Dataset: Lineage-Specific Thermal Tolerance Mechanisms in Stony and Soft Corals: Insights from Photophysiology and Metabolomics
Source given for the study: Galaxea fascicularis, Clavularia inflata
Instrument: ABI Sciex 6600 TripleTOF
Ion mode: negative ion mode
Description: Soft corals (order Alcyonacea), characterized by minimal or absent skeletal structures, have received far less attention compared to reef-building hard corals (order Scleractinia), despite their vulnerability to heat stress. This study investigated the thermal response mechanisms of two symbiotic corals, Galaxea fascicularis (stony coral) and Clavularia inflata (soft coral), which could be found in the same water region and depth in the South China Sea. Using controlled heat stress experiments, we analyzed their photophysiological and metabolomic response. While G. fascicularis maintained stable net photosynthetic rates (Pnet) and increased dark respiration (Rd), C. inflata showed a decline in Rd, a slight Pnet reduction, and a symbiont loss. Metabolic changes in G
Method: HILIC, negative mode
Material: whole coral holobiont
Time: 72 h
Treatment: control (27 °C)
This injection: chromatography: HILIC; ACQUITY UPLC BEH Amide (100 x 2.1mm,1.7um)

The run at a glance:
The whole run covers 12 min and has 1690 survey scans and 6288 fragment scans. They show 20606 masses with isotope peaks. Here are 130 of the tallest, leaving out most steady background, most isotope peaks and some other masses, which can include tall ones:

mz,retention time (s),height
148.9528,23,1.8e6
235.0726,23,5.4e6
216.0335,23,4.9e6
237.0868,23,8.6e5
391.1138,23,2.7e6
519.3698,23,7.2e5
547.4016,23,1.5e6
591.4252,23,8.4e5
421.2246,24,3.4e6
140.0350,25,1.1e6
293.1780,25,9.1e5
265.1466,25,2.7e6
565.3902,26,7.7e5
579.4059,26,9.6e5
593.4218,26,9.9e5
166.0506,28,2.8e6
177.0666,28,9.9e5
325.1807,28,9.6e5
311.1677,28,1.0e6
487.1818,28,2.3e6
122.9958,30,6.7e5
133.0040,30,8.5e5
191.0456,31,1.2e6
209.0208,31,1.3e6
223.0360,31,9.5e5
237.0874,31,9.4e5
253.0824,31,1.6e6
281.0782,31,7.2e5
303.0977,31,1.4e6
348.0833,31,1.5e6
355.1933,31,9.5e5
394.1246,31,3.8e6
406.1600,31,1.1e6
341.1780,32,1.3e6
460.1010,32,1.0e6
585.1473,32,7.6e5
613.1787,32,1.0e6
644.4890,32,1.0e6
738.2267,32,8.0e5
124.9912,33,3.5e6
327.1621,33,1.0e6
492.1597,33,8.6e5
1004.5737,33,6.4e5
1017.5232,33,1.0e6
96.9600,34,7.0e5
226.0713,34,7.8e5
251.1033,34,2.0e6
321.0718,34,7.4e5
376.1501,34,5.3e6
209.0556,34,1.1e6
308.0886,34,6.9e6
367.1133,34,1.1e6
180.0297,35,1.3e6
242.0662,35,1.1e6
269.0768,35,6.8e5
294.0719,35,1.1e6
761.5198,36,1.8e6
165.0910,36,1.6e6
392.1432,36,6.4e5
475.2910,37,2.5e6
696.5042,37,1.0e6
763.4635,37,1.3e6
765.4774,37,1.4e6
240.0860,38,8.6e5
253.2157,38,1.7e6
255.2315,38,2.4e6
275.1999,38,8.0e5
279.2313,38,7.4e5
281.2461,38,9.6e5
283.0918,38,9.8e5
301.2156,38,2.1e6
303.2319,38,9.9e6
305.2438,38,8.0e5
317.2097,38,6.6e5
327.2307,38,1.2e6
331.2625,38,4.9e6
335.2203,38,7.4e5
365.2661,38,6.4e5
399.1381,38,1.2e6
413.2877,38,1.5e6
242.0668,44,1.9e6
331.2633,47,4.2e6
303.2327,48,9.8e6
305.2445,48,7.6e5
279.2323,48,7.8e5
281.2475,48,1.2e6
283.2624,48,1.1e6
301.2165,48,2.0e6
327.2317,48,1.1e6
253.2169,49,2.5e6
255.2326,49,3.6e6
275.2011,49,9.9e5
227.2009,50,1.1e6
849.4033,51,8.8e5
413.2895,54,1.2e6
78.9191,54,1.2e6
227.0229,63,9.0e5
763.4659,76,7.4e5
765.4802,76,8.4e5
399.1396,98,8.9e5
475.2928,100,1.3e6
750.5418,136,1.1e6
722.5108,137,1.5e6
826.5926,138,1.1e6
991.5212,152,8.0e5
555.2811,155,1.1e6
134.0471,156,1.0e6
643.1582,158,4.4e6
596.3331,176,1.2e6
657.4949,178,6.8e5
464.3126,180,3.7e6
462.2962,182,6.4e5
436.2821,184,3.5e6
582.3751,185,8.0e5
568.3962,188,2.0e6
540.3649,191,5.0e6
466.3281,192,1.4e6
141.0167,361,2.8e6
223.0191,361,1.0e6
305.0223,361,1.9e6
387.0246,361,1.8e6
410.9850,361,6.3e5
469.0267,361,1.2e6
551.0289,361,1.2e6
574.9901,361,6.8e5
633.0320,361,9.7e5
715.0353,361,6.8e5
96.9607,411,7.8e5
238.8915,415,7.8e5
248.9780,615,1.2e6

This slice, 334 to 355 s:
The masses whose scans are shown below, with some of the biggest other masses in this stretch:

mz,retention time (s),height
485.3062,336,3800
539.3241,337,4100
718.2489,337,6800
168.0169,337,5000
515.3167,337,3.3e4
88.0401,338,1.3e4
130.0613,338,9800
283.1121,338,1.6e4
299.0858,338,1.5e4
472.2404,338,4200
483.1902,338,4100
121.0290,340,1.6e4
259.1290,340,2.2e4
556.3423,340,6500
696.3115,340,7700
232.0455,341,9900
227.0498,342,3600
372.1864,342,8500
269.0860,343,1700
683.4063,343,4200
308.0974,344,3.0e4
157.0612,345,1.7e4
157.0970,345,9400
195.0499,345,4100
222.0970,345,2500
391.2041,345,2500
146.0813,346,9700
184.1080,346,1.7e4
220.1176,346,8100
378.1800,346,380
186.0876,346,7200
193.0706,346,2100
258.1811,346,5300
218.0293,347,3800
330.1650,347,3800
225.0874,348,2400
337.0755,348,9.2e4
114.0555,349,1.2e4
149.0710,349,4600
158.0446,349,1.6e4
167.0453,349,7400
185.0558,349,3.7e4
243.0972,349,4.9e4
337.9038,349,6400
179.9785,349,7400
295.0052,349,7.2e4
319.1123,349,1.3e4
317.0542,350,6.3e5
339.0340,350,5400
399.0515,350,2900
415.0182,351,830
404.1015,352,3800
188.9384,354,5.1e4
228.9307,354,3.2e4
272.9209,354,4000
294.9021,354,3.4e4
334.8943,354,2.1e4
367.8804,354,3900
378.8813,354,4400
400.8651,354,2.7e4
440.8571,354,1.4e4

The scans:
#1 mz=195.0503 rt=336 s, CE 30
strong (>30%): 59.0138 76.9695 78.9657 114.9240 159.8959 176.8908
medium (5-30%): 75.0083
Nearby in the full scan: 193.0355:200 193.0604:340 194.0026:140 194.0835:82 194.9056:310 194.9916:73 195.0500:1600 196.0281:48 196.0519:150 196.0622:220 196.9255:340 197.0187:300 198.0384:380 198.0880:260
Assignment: The ion is C6H11O7-. A better scan would help confirm this. Some main peaks are unassigned, so the spectrum may be mixed.

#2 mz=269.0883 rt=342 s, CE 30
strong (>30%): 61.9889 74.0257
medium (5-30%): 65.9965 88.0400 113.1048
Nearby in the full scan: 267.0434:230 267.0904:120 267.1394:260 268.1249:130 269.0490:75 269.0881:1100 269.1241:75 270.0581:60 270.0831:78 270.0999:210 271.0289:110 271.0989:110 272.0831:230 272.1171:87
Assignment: Ion formula probably C10H13N4O5-. Confidence 0.64.
Annotated peaks:
- 88.0400 = C3H6NO2-
- 74.0257 = C2H4NO2-

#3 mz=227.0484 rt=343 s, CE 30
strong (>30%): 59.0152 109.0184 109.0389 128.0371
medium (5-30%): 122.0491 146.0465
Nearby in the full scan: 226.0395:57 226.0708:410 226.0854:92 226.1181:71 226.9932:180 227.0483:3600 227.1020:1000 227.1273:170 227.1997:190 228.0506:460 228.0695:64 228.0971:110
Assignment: Best formula C9H12N2O3S as [M-H]-; not identified further.
Annotated peaks:
- 109.0389 = C5H5N2O-
- 59.0152 = C2H3O2-

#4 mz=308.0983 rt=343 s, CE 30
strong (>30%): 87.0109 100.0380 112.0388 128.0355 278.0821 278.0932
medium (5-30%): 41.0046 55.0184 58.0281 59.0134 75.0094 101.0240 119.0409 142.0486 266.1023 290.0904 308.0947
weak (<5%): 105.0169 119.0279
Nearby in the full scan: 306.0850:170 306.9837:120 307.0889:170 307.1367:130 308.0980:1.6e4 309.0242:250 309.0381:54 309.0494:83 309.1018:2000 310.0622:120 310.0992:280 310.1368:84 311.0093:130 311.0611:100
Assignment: Likely formula C11H19NO9 ([M-H]-, ion C11H18NO9-). Confidence 0.94.
Ranked candidates for C11H19NO9 [M-H]-:
- CC(=O)NC1C(OC(CO)C(=O)O)OC(CO)C(O)C1O (in silico) 0.15
- CC(=O)N(C(CO)C(=O)O)C1OC(CO)C(O)C(O)C1O 0.04
- something else 0.81
Annotated peaks:
- 308.0947 = C11H18NO9- precursor
- 290.0904 = C11H16NO8- (loss of H2O)
- 128.0355 = C5H6NO3-
- 112.0388 = C5H6NO2-
- 101.0240 = C4H5O3-
- 75.0094 = C2H3O3-
- 59.0134 = C2H3O2-
- 58.0281 = C2H4NO-
- 55.0184 = C3H3O-
- 41.0046 = C2HO-

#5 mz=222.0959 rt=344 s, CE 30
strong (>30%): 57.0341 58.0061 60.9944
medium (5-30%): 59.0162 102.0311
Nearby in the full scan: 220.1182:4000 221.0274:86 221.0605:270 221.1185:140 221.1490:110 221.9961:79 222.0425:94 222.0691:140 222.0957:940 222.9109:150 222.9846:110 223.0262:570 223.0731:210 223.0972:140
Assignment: Ion formula probably C8H16NO6-. Another ion of the same compound would help confirm this. Confidence 0.66.
Annotated peaks:
- 60.9944 = CHO3-
- 57.0341 = C3H5O-

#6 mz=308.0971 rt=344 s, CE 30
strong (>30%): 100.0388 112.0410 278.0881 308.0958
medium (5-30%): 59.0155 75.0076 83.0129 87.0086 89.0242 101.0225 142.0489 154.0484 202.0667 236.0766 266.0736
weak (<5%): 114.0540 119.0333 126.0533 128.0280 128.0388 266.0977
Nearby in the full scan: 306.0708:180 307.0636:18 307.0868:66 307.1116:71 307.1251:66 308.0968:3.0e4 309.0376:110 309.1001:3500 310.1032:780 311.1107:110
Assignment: Likely formula C11H19NO9 ([M-H]-, ion C11H18NO9-). Confidence 0.98. Class: Organooxygen compounds.
Ranked candidates for C11H19NO9 [M-H]-:
- CC(=O)NC1C(OC(CO)C(=O)O)OC(CO)C(O)C1O (in silico) 0.15
- CC(=O)N(C(CO)C(=O)O)C1OC(CO)C(O)C(O)C1O 0.04
- something else 0.81
Annotated peaks:
- 308.0958 = C11H18NO9- precursor
- 278.0881 = C10H16NO8- (loss of CH2O)
- 236.0766 = C8H14NO7- (loss of C3H4O2)
- 142.0489 = C6H8NO3-
- 112.0410 = C5H6NO2-
- 101.0225 = C4H5O3-
- 100.0388 = C4H6NO2-
- 89.0242 = C3H5O3-
- 87.0086 = C3H3O3-
- 83.0129 = C4H3O2-
- 75.0076 = C2H3O3-
- 59.0155 = C2H3O2-

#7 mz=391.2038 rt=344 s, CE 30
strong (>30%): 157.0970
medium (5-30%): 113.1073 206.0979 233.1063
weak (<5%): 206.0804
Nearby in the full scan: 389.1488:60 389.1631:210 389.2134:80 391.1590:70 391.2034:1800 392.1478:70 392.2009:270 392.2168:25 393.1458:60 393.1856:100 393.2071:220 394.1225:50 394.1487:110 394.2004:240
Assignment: Candidate ion formulas, none certain: C24H27N2O3- 0.16. Low-mass fragments fit 113.1073 C6H13N2-.

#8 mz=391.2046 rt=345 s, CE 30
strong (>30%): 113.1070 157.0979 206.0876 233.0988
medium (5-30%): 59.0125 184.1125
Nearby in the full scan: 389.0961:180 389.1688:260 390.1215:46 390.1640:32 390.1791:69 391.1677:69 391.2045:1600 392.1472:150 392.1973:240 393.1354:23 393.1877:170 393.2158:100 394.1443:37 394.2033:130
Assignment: Candidate ion formulas, none certain: C21H31N2O3S- 0.30. Low-mass fragments fit 113.1070 C6H13N2-, 59.0125 C2H3O2-.

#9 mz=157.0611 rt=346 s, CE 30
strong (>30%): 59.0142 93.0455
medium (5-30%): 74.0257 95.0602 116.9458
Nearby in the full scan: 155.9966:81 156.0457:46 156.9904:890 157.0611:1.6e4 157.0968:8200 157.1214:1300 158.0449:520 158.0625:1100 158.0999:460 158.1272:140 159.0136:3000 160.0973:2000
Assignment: The ion is C6H9N2O3-. Confidence 0.90.
Annotated peaks:
- 95.0602 = C5H7N2- (loss of CH2O3)
- 93.0455 = C5H5N2- (loss of CH2O2 + H2O)
- 74.0257 = C2H4NO2- (loss of C4H5NO)
- 59.0142 = C2H3O2- (loss of C4H6N2O)

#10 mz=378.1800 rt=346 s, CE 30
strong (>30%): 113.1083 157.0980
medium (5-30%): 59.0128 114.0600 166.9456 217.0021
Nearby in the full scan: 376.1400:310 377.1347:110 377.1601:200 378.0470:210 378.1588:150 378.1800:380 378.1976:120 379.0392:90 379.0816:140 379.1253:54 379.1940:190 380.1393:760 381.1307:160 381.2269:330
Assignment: Low-mass fragments fit 113.1083 C6H13N2-, 59.0128 C2H3O2-. The spectrum may be mixed.

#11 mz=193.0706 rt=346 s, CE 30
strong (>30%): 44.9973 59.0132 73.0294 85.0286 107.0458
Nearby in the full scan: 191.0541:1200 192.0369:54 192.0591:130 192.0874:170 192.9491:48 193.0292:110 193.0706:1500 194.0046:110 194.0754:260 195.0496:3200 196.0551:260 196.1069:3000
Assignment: Likely formula C7H14O6 ([M-H]-, ion C7H13O6-). Confidence 0.71.
Ranked candidates for C7H14O6 [M-H]-:
- 1-deoxy-d-altro-heptulose, CC(=O)C(O)C(O)C(O)C(O)CO 0.28
- something else 0.72
Annotated peaks:
- 85.0286 = C4H5O2-
- 73.0294 = C3H5O2-
- 59.0132 = C2H3O2-
- 44.9973 = CHO2-

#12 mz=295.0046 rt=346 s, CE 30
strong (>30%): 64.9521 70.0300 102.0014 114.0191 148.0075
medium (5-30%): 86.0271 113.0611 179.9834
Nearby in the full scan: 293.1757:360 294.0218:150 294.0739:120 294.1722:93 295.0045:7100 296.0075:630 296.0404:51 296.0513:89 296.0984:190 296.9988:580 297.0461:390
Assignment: Likely formula C8H12N2O6S2 ([M-H]-, ion C8H11N2O6S2-). Confidence 0.99. Class: Carboxylic acids and derivatives.
Ranked candidates for C8H12N2O6S2 [M-H]-:
- O=CNC(CSSCC(NC=O)C(=O)O)C(=O)O 0.48
- O=CNC(CSSCC(C=O)NC(=O)O)C(=O)O 0.12
- NC(CSSCC(C(=O)O)N(C=O)C=O)C(=O)O 0.06
- something else 0.34
Annotated peaks:
- 148.0075 = C4H6NO3S-
- 114.0191 = C4H4NO3-
- 113.0611 = C6H9O2-
- 102.0014 = C3H4NOS-
- 70.0300 = C3H4NO-
- 64.9521 = HS2-

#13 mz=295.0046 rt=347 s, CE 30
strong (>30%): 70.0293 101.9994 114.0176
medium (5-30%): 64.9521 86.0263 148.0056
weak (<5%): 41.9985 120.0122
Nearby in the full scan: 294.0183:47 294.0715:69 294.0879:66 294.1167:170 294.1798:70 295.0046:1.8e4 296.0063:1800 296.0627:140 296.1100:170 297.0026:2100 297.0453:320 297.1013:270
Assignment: Likely formula C8H12N2O6S2 ([M-H]-, ion C8H11N2O6S2-). Confidence 0.99. Class: Carboxylic acids and derivatives.
Ranked candidates for C8H12N2O6S2 [M-H]-:
- O=CNC(CSSCC(NC=O)C(=O)O)C(=O)O 0.48
- O=CNC(CSSCC(C=O)NC(=O)O)C(=O)O 0.12
- NC(CSSCC(C(=O)O)N(C=O)C=O)C(=O)O 0.06
- something else 0.34
Annotated peaks:
- 114.0176 = C4H4NO3-
- 86.0263 = C3H4NO2-
- 70.0293 = C3H4NO-
- 64.9521 = HS2-

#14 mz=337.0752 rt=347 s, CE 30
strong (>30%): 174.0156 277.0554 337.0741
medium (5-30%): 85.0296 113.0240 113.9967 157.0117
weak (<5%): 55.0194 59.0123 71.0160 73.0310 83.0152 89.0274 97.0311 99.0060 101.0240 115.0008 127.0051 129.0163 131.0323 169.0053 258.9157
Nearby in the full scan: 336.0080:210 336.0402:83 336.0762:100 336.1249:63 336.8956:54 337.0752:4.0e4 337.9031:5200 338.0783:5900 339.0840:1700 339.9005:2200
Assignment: [M-H]- of C12H18O11. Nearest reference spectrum ascorbyl glucoside, O=C1OC(C(O)CO)C(O)=C1OC1OC(CO)C(O)C(O)C1O; the fit is partial, so an isomer is as likely.
Annotated peaks:
- 337.0741 = C12H17O11- precursor
- 277.0554 = C10H13O9- (loss of C2H4O2)
- 127.0051 = C5H3O4-
- 113.0240 = C5H5O3-
- 101.0240 = C4H5O3-
- 85.0296 = C4H5O2-
- 83.0152 = C4H3O2-
- 73.0310 = C3H5O2-
- 59.0123 = C2H3O2-
- 55.0194 = C3H3O-

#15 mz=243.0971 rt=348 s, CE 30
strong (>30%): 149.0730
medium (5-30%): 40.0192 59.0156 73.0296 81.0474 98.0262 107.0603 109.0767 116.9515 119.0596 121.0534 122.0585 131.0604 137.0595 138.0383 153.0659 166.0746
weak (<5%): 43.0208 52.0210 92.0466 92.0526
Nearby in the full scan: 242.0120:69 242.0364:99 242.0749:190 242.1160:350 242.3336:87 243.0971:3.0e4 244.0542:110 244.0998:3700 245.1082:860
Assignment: Ion formula probably C10H15N2O5-. Confidence 0.53.
Annotated peaks:
- 153.0659 = C7H9N2O2- (loss of C3H6O3)
- 149.0730 = C8H9N2O- (loss of C2H6O4)
- 137.0595 = C8H9O2-
- 131.0604 = C8H7N2-
- 119.0596 = C7H7N2-
- 109.0767 = C6H9N2-
- 107.0603 = C6H7N2-
- 98.0262 = C4H4NO2-
- 81.0474 = C4H5N2-
- 73.0296 = C3H5O2-
- 59.0156 = C2H3O2-
- 40.0192 = C2H2N-

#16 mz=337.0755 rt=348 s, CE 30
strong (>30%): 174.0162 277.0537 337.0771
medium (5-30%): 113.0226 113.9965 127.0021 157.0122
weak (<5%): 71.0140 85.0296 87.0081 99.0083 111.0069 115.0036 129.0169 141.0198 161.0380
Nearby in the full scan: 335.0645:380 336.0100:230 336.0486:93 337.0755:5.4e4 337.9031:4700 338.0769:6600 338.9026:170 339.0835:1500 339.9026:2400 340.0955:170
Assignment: Formula C12H18O11, ion [M-H]-. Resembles ascorbyl glucoside (C1(OC2=C(O)C(C(O)CO)OC2=O)OC(CO)C(O)C(O)C1O) but not peak for peak; possibly an isomer.
Annotated peaks:
- 337.0771 = C12H17O11- precursor
- 277.0537 = C10H13O9- (loss of C2H4O2)
- 157.0122 = C6H5O5-
- 113.0226 = C5H5O3-
- 99.0083 = C4H3O3-
- 71.0140 = C3H3O2-

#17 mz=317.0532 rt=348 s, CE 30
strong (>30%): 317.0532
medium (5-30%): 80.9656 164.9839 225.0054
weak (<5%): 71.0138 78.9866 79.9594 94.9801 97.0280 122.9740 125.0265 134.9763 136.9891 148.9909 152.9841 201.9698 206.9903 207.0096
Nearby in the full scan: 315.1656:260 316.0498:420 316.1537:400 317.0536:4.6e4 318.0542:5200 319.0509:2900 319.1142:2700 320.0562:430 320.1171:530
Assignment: Likely formula C9H18O10S ([M-H]-, ion C9H17O10S-). Confidence 0.98.
Ranked candidates for C9H18O10S [M-H]-:
- O=S(=O)(O)CC1OC(OCC(O)CO)C(O)C(O)C1O 0.44
- O=S(=O)(O)CC1OC(OC(CO)CO)C(O)C(O)C1O 0.19
- something else 0.37
Annotated peaks:
- 317.0532 = C9H17O10S- precursor
- 225.0054 = C6H9O7S- (loss of C3H8O3)
- 148.9909 = C4H5O4S-
- 134.9763 = C3H3O4S-
- 94.9801 = CH3O3S-
- 80.9656 = HO3S-

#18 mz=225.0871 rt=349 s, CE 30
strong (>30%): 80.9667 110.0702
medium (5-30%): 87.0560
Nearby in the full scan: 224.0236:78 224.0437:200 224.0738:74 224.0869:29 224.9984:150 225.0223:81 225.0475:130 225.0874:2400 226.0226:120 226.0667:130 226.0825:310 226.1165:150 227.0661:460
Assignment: The ion is C10H13N2O4-. A better scan would help confirm this.

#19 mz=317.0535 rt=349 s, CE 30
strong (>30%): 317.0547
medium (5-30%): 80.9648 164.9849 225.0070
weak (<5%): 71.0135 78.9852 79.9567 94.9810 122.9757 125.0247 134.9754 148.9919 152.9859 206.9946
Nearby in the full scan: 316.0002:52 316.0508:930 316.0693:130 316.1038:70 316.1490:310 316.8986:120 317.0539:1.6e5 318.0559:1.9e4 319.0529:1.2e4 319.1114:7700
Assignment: Likely formula C9H18O10S ([M-H]-, ion C9H17O10S-). Confidence 0.99.
Ranked candidates for C9H18O10S [M-H]-:
- O=S(=O)(O)CC1OC(OCC(O)CO)C(O)C(O)C1O 0.44
- O=S(=O)(O)CC1OC(OC(CO)CO)C(O)C(O)C1O 0.19
- something else 0.37
Annotated peaks:
- 317.0547 = C9H17O10S- precursor
- 225.0070 = C6H9O7S- (loss of C3H8O3)
- 206.9946 = C6H7O6S-
- 164.9849 = C4H5O5S-
- 152.9859 = C3H5O5S-
- 148.9919 = C4H5O4S-
- 134.9754 = C3H3O4S-
- 125.0247 = C6H5O3-
- 94.9810 = CH3O3S-
- 80.9648 = HO3S-

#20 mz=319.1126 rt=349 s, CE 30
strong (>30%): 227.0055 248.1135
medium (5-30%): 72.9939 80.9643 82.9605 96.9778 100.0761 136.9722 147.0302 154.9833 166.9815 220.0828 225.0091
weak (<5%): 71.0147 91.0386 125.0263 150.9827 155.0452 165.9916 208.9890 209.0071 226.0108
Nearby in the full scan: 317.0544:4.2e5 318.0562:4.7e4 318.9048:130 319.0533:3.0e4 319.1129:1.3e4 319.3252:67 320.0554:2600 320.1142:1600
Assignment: Candidate ion formulas, none certain: C12H19N2O8- 0.14. Low-mass fragments fit 72.9939 C2HO3-. The spectrum may be mixed.

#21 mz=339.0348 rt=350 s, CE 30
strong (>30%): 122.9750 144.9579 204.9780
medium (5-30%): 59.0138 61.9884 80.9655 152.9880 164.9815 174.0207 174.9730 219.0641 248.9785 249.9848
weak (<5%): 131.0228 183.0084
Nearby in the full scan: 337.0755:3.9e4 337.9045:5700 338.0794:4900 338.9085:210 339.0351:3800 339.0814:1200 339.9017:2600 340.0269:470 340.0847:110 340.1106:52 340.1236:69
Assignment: Elutes with scan 17, and together they fit one molecule, C9H18O10S, as [M-H]- there and [M+Na-2H]- here. So this ion is probably C9H16NaO10S-.
Annotated peaks:
- 204.9780 = C4H6NaO6S-
- 144.9579 = C2H2NaO4S-
- 122.9750 = C2H3O4S-
- 80.9655 = HO3S-
- 59.0138 = C2H3O2-

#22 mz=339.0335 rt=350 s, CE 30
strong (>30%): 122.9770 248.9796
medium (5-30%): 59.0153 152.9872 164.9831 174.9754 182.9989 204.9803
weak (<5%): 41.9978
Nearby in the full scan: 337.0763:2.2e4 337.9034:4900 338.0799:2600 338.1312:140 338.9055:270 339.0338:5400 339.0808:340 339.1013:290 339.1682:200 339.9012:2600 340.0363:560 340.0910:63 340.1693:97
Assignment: Elutes with scan 17, and the two masses fit one molecule, C9H18O10S, as [M-H]- there and [M+Na-2H]- here. Without that clue: Reads as inorganic or metal-containing ion. A better scan would help confirm this. Confidence 0.78.

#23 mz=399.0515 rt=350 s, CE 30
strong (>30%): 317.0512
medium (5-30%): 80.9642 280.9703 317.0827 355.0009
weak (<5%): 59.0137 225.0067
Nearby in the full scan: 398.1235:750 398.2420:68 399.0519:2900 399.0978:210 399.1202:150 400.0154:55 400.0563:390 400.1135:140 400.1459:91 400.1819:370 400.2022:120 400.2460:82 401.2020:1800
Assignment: Candidate ion formulas, none certain: C12H19N2O9S2- 0.46.

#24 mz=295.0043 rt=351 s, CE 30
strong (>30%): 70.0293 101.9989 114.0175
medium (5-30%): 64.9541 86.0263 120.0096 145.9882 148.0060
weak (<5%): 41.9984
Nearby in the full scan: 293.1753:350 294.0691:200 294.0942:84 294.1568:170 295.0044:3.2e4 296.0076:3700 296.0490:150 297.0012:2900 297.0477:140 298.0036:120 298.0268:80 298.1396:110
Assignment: Likely formula C8H12N2O6S2 ([M-H]-, ion C8H11N2O6S2-). Confidence 0.99. Class: Carboxylic acids and derivatives.
Ranked candidates for C8H12N2O6S2 [M-H]-:
- O=CNC(CSSCC(NC=O)C(=O)O)C(=O)O 0.48
- O=CNC(CSSCC(C=O)NC(=O)O)C(=O)O 0.12
- NC(CSSCC(C(=O)O)N(C=O)C=O)C(=O)O 0.06
- something else 0.34
Annotated peaks:
- 148.0060 = C4H6NO3S-
- 86.0263 = C3H4NO2-
- 70.0293 = C3H4NO-
- 64.9541 = HS2-
- 41.9984 = CNO-

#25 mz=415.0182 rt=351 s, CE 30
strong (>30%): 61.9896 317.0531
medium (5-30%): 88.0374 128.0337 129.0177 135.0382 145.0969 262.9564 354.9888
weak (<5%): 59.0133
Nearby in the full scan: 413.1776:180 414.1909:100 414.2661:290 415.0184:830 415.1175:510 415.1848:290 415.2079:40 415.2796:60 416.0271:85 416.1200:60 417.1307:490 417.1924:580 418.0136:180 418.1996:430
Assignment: Candidate ion formulas, none certain: C11H16N2O11PS- 0.12. The spectrum may be mixed.

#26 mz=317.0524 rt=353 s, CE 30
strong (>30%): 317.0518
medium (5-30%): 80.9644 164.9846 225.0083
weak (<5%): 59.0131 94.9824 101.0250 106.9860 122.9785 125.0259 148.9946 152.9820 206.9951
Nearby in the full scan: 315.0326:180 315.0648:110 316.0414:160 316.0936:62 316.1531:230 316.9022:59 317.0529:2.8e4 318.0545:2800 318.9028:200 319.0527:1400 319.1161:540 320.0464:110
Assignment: Likely formula C9H18O10S ([M-H]-, ion C9H17O10S-). Confidence 0.98.
Ranked candidates for C9H18O10S [M-H]-:
- O=S(=O)(O)CC1OC(OCC(O)CO)C(O)C(O)C1O 0.44
- O=S(=O)(O)CC1OC(OC(CO)CO)C(O)C(O)C1O 0.19
- something else 0.37
Annotated peaks:
- 317.0518 = C9H17O10S- precursor
- 225.0083 = C6H9O7S- (loss of C3H8O3)
- 206.9951 = C6H7O6S-
- 164.9846 = C4H5O5S-
- 101.0250 = C4H5O3-
- 94.9824 = CH3O3S-
- 80.9644 = HO3S-

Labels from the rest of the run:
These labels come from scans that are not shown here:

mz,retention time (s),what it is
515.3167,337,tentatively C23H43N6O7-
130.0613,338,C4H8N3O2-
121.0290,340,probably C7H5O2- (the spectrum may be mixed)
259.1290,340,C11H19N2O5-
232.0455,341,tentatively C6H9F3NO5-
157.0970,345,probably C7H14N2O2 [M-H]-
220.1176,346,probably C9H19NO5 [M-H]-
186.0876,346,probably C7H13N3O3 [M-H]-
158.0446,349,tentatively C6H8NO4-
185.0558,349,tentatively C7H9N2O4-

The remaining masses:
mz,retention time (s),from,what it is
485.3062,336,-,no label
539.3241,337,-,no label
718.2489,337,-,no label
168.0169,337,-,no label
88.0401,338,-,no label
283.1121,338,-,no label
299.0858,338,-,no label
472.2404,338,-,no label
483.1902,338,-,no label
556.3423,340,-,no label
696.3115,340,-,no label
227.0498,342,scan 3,probably C9H12N2O3S [M-H]-
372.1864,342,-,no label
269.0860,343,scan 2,tentatively C10H13N4O5-
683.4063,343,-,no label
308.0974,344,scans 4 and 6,probably C11H19NO9 [M-H]-
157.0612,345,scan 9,C6H9N2O3-
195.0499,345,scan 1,probably C6H11O7- (the spectrum may be mixed)
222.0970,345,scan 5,tentatively C8H16NO6-
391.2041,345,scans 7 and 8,no label
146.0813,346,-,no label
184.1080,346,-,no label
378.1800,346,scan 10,no label
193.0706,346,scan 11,probably C7H14O6 [M-H]-
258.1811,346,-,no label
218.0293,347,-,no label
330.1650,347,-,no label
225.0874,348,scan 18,probably C10H13N2O4-
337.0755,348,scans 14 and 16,"tentatively ascorbyl glucoside or an isomer, C12H18O11 [M-H]-"
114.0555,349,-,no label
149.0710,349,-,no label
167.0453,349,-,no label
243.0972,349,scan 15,tentatively C10H15N2O5-
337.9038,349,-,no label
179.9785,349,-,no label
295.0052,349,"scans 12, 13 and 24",probably C8H12N2O6S2 [M-H]-
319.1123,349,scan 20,no label
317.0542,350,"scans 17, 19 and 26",probably C9H18O10S [M-H]-
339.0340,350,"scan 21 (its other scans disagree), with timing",probably [M+Na-2H]- of the molecule that gives 317.0542 (C9H18O10S)
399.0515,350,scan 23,no label
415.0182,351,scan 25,no label
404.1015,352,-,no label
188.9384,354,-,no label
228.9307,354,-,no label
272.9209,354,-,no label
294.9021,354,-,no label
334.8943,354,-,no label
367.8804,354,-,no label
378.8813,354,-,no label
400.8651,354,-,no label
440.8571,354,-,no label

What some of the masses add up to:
- At 350 s, 2 masses probably come from one molecule, C9H18O10S: 317.0542 [M-H]- and 339.0340 [M+Na-2H]-.